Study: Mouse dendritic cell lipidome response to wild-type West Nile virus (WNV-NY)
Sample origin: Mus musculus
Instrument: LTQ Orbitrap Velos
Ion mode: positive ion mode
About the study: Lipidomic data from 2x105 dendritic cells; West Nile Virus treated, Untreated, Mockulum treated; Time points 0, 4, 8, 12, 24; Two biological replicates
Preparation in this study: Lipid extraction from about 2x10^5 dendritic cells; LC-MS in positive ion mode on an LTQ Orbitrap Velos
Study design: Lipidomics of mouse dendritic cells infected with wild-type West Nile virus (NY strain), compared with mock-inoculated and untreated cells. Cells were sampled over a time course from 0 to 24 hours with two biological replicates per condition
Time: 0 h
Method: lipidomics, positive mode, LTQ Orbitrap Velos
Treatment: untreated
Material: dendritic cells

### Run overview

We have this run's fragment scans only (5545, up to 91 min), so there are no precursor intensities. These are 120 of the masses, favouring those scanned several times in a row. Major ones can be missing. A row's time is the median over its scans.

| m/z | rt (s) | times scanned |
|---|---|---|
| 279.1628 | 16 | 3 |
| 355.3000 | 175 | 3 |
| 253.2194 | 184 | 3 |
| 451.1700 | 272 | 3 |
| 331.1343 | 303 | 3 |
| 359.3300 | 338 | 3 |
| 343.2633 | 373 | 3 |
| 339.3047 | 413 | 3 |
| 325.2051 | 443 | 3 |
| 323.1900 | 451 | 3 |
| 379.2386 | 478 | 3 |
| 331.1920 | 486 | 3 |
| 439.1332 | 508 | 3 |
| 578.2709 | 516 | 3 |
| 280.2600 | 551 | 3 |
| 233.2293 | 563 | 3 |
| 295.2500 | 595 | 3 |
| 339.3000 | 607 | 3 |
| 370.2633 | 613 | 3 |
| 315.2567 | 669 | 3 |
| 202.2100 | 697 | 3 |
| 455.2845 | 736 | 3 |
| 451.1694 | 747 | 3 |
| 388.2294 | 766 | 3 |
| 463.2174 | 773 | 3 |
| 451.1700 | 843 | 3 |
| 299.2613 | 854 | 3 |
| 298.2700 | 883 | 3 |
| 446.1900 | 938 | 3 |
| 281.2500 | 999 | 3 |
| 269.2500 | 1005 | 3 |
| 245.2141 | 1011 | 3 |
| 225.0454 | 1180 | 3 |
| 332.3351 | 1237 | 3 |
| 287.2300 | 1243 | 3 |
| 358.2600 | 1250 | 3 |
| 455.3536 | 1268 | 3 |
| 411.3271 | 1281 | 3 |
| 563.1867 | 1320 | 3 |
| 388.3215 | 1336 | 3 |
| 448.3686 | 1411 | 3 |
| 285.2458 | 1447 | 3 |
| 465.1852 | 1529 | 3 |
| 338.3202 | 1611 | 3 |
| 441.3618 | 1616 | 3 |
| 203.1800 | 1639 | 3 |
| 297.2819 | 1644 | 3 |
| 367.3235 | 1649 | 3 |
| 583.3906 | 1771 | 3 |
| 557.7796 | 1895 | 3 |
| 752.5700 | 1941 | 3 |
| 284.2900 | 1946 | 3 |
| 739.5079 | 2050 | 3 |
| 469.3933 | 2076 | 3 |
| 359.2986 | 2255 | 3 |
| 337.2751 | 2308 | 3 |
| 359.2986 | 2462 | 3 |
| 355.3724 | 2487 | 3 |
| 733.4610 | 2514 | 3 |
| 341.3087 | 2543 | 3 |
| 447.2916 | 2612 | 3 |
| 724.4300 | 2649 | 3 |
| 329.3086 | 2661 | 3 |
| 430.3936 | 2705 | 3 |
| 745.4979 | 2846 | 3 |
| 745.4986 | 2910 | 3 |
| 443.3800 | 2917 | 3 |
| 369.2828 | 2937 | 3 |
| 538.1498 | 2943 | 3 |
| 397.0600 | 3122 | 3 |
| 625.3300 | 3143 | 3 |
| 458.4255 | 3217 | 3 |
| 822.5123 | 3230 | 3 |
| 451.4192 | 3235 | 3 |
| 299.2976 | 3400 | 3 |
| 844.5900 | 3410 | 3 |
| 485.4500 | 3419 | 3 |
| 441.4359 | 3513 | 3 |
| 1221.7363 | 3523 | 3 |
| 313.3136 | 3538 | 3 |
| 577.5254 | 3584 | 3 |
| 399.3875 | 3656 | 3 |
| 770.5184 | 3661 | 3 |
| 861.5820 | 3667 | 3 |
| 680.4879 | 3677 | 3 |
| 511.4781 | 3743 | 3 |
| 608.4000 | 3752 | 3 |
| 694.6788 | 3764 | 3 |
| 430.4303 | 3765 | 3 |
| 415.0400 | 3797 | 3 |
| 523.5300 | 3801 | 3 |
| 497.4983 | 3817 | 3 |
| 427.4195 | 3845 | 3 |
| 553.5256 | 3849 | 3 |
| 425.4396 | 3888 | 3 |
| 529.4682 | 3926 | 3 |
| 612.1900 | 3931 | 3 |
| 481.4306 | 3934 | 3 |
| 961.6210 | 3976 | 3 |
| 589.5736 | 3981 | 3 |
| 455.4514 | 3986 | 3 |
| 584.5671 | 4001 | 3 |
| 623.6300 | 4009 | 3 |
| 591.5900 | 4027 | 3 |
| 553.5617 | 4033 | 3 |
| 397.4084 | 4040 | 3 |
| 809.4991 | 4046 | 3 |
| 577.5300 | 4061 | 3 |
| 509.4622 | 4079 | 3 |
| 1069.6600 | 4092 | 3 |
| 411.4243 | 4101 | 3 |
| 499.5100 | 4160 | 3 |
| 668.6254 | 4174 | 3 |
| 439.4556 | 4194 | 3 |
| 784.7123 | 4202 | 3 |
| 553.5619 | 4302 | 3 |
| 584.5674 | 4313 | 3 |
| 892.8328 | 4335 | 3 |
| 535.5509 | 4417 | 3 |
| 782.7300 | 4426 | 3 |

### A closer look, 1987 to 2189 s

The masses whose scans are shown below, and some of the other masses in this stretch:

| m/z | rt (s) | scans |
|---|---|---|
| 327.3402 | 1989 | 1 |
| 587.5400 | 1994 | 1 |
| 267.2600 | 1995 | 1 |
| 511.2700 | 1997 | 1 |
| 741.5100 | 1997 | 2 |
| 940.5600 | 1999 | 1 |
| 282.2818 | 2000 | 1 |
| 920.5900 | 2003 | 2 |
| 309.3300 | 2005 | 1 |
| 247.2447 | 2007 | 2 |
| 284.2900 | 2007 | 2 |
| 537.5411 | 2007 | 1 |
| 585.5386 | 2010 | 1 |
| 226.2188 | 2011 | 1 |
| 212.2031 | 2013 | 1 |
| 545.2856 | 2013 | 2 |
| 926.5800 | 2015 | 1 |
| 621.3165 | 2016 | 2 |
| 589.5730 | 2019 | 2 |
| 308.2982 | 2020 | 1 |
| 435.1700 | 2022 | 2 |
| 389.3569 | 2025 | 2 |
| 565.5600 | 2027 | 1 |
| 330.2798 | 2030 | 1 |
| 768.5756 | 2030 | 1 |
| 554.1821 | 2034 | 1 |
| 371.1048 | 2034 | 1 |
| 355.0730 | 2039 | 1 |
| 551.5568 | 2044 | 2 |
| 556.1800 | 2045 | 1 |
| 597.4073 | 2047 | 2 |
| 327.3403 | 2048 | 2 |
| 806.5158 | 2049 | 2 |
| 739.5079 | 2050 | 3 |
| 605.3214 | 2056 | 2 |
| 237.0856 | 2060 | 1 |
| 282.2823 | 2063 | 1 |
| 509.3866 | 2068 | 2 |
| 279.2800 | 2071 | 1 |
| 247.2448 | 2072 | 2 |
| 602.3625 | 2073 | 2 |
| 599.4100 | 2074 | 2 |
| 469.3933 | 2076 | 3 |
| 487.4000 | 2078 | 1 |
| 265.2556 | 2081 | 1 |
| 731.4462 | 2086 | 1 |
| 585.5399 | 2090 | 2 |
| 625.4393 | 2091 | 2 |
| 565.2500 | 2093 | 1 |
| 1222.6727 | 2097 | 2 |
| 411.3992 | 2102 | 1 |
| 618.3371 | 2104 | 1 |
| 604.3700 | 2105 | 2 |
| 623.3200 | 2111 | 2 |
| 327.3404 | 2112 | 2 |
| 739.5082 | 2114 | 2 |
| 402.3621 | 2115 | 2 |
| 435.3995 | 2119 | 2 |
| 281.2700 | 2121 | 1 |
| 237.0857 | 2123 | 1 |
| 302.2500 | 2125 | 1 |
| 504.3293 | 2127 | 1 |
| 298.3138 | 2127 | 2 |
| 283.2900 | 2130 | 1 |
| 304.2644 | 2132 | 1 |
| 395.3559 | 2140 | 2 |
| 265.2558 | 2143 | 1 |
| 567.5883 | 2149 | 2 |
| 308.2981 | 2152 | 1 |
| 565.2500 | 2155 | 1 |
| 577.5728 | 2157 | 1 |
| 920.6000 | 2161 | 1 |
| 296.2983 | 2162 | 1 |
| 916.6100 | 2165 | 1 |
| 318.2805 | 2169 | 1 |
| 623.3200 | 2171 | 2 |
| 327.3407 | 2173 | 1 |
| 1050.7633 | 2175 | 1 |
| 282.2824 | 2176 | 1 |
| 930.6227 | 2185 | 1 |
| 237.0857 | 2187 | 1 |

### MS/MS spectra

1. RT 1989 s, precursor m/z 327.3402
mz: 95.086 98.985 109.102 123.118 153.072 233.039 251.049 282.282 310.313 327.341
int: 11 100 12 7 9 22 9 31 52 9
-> Tentative composition C20H43N2O+. This scan alone may not settle the call.

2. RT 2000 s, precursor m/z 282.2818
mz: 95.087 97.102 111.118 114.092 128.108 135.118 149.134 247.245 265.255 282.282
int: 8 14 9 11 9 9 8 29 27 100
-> Tentatively the lipid FA 18:1 amide (C18H35NO, [M+H]+). (p = 0.55)

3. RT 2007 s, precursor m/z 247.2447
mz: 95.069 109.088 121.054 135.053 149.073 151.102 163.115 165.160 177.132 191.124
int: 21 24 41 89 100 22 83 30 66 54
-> Composition C18H31+; not identified further. This scan alone may not settle the call. Some main peaks are unassigned, so the spectrum may be mixed.

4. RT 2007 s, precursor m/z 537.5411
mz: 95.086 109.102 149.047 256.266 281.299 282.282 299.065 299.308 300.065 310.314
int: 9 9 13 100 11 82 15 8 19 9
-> Ion C34H69N2O2+, likely [M+H]+ of C34H68N2O2; structure open. This scan alone may not settle the call. (p = 0.74).
Ranked candidates for C34H68N2O2 [M+H]+: 0.17 N-[2-(hexadecanoylamino)ethyl]hexadecanamide, CCCCCCCCCCCCCCCC(=O)NCCNC(=O)CCCCCCCCCCCCCCC; 0.03 2-hexyl-N-[2-(2-hexyldecanoylamino)ethyl]decanamide, CCCCCCCCC(CCCCCC)C(=O)NCCNC(=O)C(CCCCCC)CCCCCCCC; 0.03 18-(hexadecanoylamino)octadecanamide, CCCCCCCCCCCCCCCC(=O)NCCCCCCCCCCCCCCCCCC(N)=O; 0.77 other

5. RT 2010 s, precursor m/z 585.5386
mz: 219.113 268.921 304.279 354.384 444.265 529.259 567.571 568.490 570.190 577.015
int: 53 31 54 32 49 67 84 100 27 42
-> Tentative composition C36H70N2NaO2+. This ion alone may not settle the call.

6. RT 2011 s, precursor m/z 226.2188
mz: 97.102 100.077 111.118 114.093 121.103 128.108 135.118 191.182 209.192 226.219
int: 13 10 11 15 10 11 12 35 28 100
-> Fragments: 209.192 C14H25O+, 191.182 C14H23+, 114.093 C6H12NO+, 97.102 C7H13+. Tentatively the lipid FA 14:1 amide (C14H27NO, [M+H]+). (p = 0.56)

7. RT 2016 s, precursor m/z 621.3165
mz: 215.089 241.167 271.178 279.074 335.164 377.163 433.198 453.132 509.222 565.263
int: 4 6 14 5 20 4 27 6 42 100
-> Composition C33H51O7P2+; not identified further. This scan alone may not settle the call.

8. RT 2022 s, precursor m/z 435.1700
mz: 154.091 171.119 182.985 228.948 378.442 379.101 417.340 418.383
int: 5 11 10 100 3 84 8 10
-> Ion C19H33O7P2+, likely [M+H]+ of C19H32O7P2; structure open. (p = 0.88). Class: Benzene and substituted derivatives. This scan alone may not settle the call.
Ranked candidates for C19H32O7P2 [M+H]+: 0.16 CC(C)(C)c1ccc(OP2OCC(CO)(COP(O)O)CO2)c(C(C)(C)C)c1 (in silico); 0.84 other

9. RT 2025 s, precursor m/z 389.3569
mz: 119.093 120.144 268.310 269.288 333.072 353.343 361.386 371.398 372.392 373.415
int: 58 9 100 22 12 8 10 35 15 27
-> Composition C25H45N2O+; not identified further. This scan alone may not settle the call.

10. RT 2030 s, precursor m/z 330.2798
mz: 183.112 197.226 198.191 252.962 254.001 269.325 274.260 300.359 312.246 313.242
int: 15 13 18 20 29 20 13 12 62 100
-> Composition C20H37NNaO+; not identified further. This ion alone may not settle the call.

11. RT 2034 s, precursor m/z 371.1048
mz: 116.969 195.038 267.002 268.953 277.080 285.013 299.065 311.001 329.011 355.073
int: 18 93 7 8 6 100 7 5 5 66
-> Reads as siloxane background ion. (p = 0.95)

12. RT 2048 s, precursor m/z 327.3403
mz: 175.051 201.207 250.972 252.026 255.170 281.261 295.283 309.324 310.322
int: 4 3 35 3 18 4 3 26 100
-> Tentative composition C20H43N2O+. This scan alone may not settle the call. Some main peaks are unassigned, so the spectrum may be mixed.

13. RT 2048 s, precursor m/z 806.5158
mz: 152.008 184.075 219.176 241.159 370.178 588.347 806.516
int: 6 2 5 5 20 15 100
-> Tentatively CC(C)Cc1cc(Cn2c(=O)n(Cc3cc(CC(C)C)c(O)c(C(C)(C)C)c3)c(=O)n(Cc3cc(CC(C)C)c(O)c(C(C)(C)C)c3)c2=O)cc(C(C)(C)C)c1O or a related isomer (C48H69N3O6, [M+Na]+). (p = 0.51) Class: Benzene and substituted derivatives.

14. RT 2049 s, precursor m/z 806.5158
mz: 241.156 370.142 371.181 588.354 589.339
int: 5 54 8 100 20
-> Ion C48H69N3NaO6+, likely [M+Na]+ of C48H69N3O6; structure open. (p = 0.75) Class: Benzene and substituted derivatives. This scan alone may not settle the call.

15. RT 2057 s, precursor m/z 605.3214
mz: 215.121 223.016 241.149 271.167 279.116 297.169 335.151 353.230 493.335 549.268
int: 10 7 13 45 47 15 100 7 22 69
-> Composition C33H51O6P2+; not identified further. This scan alone may not settle the call.

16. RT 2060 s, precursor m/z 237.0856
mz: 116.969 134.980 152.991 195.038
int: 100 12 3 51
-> Likely calcium adduct ion: CaC8H21O3S+. This scan alone may not settle the call. (p = 0.67)

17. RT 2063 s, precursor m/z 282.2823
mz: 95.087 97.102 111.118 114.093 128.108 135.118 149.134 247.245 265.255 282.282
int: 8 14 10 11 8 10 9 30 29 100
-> Probably FA 18:1 amide, C18H35NO, as [M+H]+. (p = 0.75)

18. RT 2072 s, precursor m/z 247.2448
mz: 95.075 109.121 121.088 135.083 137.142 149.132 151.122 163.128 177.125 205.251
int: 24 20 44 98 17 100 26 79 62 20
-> Composition C18H31+; not identified further. This scan alone may not settle the call. Some main peaks are unassigned, so the spectrum may be mixed.

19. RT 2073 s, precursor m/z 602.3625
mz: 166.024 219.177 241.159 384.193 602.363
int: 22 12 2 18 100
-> Tentatively Cn1c(=O)n(Cc2cc(C(C)(C)C)c(O)c(C(C)(C)C)c2)c(=O)n(Cc2cc(C(C)(C)C)c(O)c(C(C)(C)C)c2)c1=O or a related isomer (C34H49N3O5, [M+Na]+). (p = 0.52). Class: Benzene and substituted derivatives.
Ranked candidates for C34H49N3O5 [M+Na]+: 0.46 Cn1c(=O)n(Cc2cc(C(C)(C)C)c(O)c(C(C)(C)C)c2)c(=O)n(Cc2cc(C(C)(C)C)c(O)c(C(C)(C)C)c2)c1=O; 0.54 other

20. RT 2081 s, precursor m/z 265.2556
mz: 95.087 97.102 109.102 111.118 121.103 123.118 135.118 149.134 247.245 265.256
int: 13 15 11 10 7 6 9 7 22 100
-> Tentative composition C18H33O+. (p = 0.80)

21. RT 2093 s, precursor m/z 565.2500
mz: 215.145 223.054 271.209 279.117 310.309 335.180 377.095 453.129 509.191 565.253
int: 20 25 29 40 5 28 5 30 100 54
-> Tentative composition C29H43O7P2+. (p = 0.58)

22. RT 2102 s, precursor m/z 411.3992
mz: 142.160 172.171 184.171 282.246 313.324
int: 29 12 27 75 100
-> Assigned product ions: 313.324 C19H41N2O+, 282.246 C17H32NO2+. Ion C25H51N2O2+, likely [M+H]+ of C25H50N2O2; structure open. (p = 0.72) Class: Fatty Acyls.

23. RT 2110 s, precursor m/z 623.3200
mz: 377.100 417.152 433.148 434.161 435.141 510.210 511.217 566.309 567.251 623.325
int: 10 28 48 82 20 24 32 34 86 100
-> Tentative composition C33H51O7P2+. The selected precursor is its M+2 isotope peak.

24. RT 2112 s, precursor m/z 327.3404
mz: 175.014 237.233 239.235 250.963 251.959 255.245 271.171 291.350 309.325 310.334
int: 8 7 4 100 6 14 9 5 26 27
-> Composition C20H43N2O+; not identified further. This scan alone may not settle the call. Some main peaks are unassigned, so the spectrum may be mixed.

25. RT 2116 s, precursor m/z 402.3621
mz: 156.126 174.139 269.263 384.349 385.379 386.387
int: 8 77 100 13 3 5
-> Composition C23H48NO4+; not identified further. This scan alone may not settle the call.

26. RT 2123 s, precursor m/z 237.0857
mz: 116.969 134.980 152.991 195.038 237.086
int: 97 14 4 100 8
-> Likely calcium adduct ion: CaC8H21O3S+. This scan alone may not settle the call. (p = 0.83)

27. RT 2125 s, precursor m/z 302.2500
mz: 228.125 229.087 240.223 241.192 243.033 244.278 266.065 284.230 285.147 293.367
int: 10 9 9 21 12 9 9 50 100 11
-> Tentative composition C18H33NNaO+. This ion alone may not settle the call. Some main peaks are unassigned, so the spectrum may be mixed.

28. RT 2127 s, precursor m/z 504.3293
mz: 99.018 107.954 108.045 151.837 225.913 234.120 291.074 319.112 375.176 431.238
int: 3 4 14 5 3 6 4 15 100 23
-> Tentative composition C29H47NO4P+. (p = 0.75).
Ranked candidates for C29H43O4P [M+NH4]+: 0.35 CC(C)(C)c1cc2c(c(C(C)(C)C)c1)OP(=O)(O)Oc1c(cc(C(C)(C)C)cc1C(C)(C)C)C2; 0.65 other

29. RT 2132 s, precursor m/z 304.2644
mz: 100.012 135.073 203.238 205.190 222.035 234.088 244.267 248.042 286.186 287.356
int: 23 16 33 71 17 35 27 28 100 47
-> Composition C18H35NNaO+; not identified further. This ion alone may not settle the call.

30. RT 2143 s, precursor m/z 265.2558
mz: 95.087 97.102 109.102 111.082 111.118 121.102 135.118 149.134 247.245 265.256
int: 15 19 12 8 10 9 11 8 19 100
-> Assigned product ions: 247.245 C18H31+, 109.102 C8H13+, 97.102 C7H13+, 95.087 C7H11+. Tentative composition C18H33O+. (p = 0.80)

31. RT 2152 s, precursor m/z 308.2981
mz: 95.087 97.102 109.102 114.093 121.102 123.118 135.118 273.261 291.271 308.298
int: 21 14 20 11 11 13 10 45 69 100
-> Fragments: 291.271 C20H35O+, 273.261 C20H33+, 123.118 C9H15+, 109.102 C8H13+, 97.102 C7H13+, 95.087 C7H11+. Probably FA 20:2 amide, C20H37NO, as [M+H]+. (p = 0.88)

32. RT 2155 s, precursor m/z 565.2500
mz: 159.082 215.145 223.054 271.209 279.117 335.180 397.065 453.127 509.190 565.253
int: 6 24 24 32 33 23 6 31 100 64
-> Tentative composition C29H43O7P2+. (p = 0.58)

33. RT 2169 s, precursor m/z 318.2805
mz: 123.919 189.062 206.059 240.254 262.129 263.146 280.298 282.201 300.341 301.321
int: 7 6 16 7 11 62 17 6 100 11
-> Tentative composition C21H36NO+. This scan alone may not settle the call. Some main peaks are unassigned, so the spectrum may be mixed.

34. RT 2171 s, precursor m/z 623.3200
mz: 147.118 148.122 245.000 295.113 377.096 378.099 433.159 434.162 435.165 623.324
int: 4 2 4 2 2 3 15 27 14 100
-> Tentative composition C33H51O7P2+. The selected precursor is its M+2 isotope peak. (p = 0.65)

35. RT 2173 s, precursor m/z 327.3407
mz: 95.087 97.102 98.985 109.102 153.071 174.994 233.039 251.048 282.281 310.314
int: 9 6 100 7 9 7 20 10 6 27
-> Composition C20H43N2O+; not identified further. This scan alone may not settle the call.

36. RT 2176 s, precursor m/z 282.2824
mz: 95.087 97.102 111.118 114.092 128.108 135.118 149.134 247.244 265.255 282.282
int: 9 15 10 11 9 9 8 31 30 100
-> Fragments: 265.255 C18H33O+, 247.244 C18H31+, 97.102 C7H13+. Probably FA 18:1 amide, C18H35NO, as [M+H]+. (p = 0.75)

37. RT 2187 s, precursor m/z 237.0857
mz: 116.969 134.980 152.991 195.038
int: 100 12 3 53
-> Likely calcium adduct ion: CaC8H21O3S+. This scan alone may not settle the call. (p = 0.86)

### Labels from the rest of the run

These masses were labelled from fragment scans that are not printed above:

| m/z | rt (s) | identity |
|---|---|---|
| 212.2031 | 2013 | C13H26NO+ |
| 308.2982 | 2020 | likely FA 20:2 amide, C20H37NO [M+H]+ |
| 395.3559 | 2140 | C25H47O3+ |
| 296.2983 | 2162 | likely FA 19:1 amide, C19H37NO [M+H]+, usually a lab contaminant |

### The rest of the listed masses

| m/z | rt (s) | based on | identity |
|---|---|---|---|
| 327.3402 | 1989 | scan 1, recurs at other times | tentatively C20H43N2O+ (perhaps background, or a peak's tail) |
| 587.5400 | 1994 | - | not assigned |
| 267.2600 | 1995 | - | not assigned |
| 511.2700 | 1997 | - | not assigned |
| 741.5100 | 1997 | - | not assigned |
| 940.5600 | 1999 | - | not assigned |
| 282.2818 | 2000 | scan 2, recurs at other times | tentatively FA 18:1 amide, C18H35NO [M+H]+, usually a lab contaminant (perhaps background, or a peak's tail) |
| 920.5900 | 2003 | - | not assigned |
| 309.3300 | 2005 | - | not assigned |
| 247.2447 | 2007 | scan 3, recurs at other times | probably C18H31+ (the spectrum may be mixed) (perhaps background, or a peak's tail) |
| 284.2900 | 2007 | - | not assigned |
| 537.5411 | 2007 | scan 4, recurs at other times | probably C34H68N2O2 [M+H]+ (perhaps background, or a peak's tail) |
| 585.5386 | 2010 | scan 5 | tentatively C36H70N2NaO2+ |
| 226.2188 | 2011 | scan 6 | tentatively FA 14:1 amide, C14H27NO [M+H]+ |
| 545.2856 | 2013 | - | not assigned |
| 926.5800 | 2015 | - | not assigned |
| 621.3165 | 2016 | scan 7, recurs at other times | probably C33H51O7P2+ (perhaps background, or a peak's tail) |
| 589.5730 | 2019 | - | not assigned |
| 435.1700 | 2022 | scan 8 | probably C19H32O7P2 [M+H]+ |
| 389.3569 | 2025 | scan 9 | probably C25H45N2O+ |
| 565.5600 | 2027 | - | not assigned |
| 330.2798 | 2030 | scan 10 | probably C20H37NNaO+ |
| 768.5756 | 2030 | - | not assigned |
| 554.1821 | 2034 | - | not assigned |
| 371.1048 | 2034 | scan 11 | probably a siloxane background ion |
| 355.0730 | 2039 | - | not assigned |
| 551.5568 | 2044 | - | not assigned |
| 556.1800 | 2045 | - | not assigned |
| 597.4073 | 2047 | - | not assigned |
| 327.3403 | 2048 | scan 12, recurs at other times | tentatively C20H43N2O+ (the spectrum may be mixed) (perhaps background, or a peak's tail) |
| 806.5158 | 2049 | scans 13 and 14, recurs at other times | tentatively CC(C)Cc1cc(Cn2c(=O)n(Cc3cc(CC(C)C)c(O)c(C(C)(C)C)c3)c(=O)n(Cc3cc(CC(C)C)c(O)c(C(C)(C)C)c3)c2=O)cc(C(C)(C)C)c1O or an isomer, C48H69N3O6 [M+Na]+, usually a lab contaminant (perhaps background, or a peak's tail) |
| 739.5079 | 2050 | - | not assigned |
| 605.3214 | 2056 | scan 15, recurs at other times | probably C33H51O6P2+ (perhaps background, or a peak's tail) |
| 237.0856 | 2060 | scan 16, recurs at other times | probably a calcium adduct ion (perhaps background, or a peak's tail) |
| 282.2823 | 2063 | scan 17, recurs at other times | likely FA 18:1 amide, C18H35NO [M+H]+, usually a lab contaminant (perhaps background, or a peak's tail) |
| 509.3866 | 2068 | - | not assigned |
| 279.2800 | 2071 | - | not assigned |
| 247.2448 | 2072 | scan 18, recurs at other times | probably C18H31+ (the spectrum may be mixed) (perhaps background, or a peak's tail) |
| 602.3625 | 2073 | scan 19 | tentatively Cn1c(=O)n(Cc2cc(C(C)(C)C)c(O)c(C(C)(C)C)c2)c(=O)n(Cc2cc(C(C)(C)C)c(O)c(C(C)(C)C)c2)c1=O or an isomer, C34H49N3O5 [M+Na]+, usually a lab contaminant |
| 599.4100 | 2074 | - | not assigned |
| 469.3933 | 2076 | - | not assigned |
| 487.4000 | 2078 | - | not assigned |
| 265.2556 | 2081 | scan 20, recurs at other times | tentatively C18H33O+ (perhaps background, or a peak's tail) |
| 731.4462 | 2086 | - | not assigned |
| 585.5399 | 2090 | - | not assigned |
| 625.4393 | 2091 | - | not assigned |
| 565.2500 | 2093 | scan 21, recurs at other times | tentatively C29H43O7P2+ (perhaps background, or a peak's tail) |
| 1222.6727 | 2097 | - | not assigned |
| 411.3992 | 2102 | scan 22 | probably C25H50N2O2 [M+H]+ |
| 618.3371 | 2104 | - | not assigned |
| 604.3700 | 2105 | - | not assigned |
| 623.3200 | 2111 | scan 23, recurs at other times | perhaps an isotope peak of C33H51O7P2+ (perhaps background, or a peak's tail) |
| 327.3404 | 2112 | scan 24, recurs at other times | probably C20H43N2O+ (the spectrum may be mixed) (perhaps background, or a peak's tail) |
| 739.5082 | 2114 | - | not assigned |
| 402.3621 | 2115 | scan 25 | probably C23H48NO4+ |
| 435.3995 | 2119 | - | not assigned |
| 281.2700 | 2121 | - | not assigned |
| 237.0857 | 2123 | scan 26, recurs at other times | probably a calcium adduct ion (perhaps background, or a peak's tail) |
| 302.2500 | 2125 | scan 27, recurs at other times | tentatively C18H33NNaO+ (the spectrum may be mixed) (perhaps background, or a peak's tail) |
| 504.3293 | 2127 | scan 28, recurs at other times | tentatively C29H47NO4P+ (perhaps background, or a peak's tail) |
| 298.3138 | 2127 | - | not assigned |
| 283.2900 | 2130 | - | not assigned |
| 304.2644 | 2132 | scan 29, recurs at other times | probably C18H35NNaO+ (perhaps background, or a peak's tail) |
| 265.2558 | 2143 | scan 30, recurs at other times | tentatively C18H33O+ (perhaps background, or a peak's tail) |
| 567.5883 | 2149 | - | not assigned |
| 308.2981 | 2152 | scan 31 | likely FA 20:2 amide, C20H37NO [M+H]+ |
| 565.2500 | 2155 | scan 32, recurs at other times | tentatively C29H43O7P2+ (perhaps background, or a peak's tail) |
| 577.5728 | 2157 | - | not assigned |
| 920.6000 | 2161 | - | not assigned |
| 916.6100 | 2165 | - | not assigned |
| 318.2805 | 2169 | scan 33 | tentatively C21H36NO+ (the spectrum may be mixed) |
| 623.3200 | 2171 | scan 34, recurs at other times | perhaps an isotope peak of C33H51O7P2+ (perhaps background, or a peak's tail) |
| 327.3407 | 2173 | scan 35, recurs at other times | probably C20H43N2O+ (perhaps background, or a peak's tail) |
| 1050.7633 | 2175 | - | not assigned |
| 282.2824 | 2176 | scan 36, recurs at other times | likely FA 18:1 amide, C18H35NO [M+H]+, usually a lab contaminant (perhaps background, or a peak's tail) |
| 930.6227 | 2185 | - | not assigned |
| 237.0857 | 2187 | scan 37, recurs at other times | probably a calcium adduct ion (perhaps background, or a peak's tail) |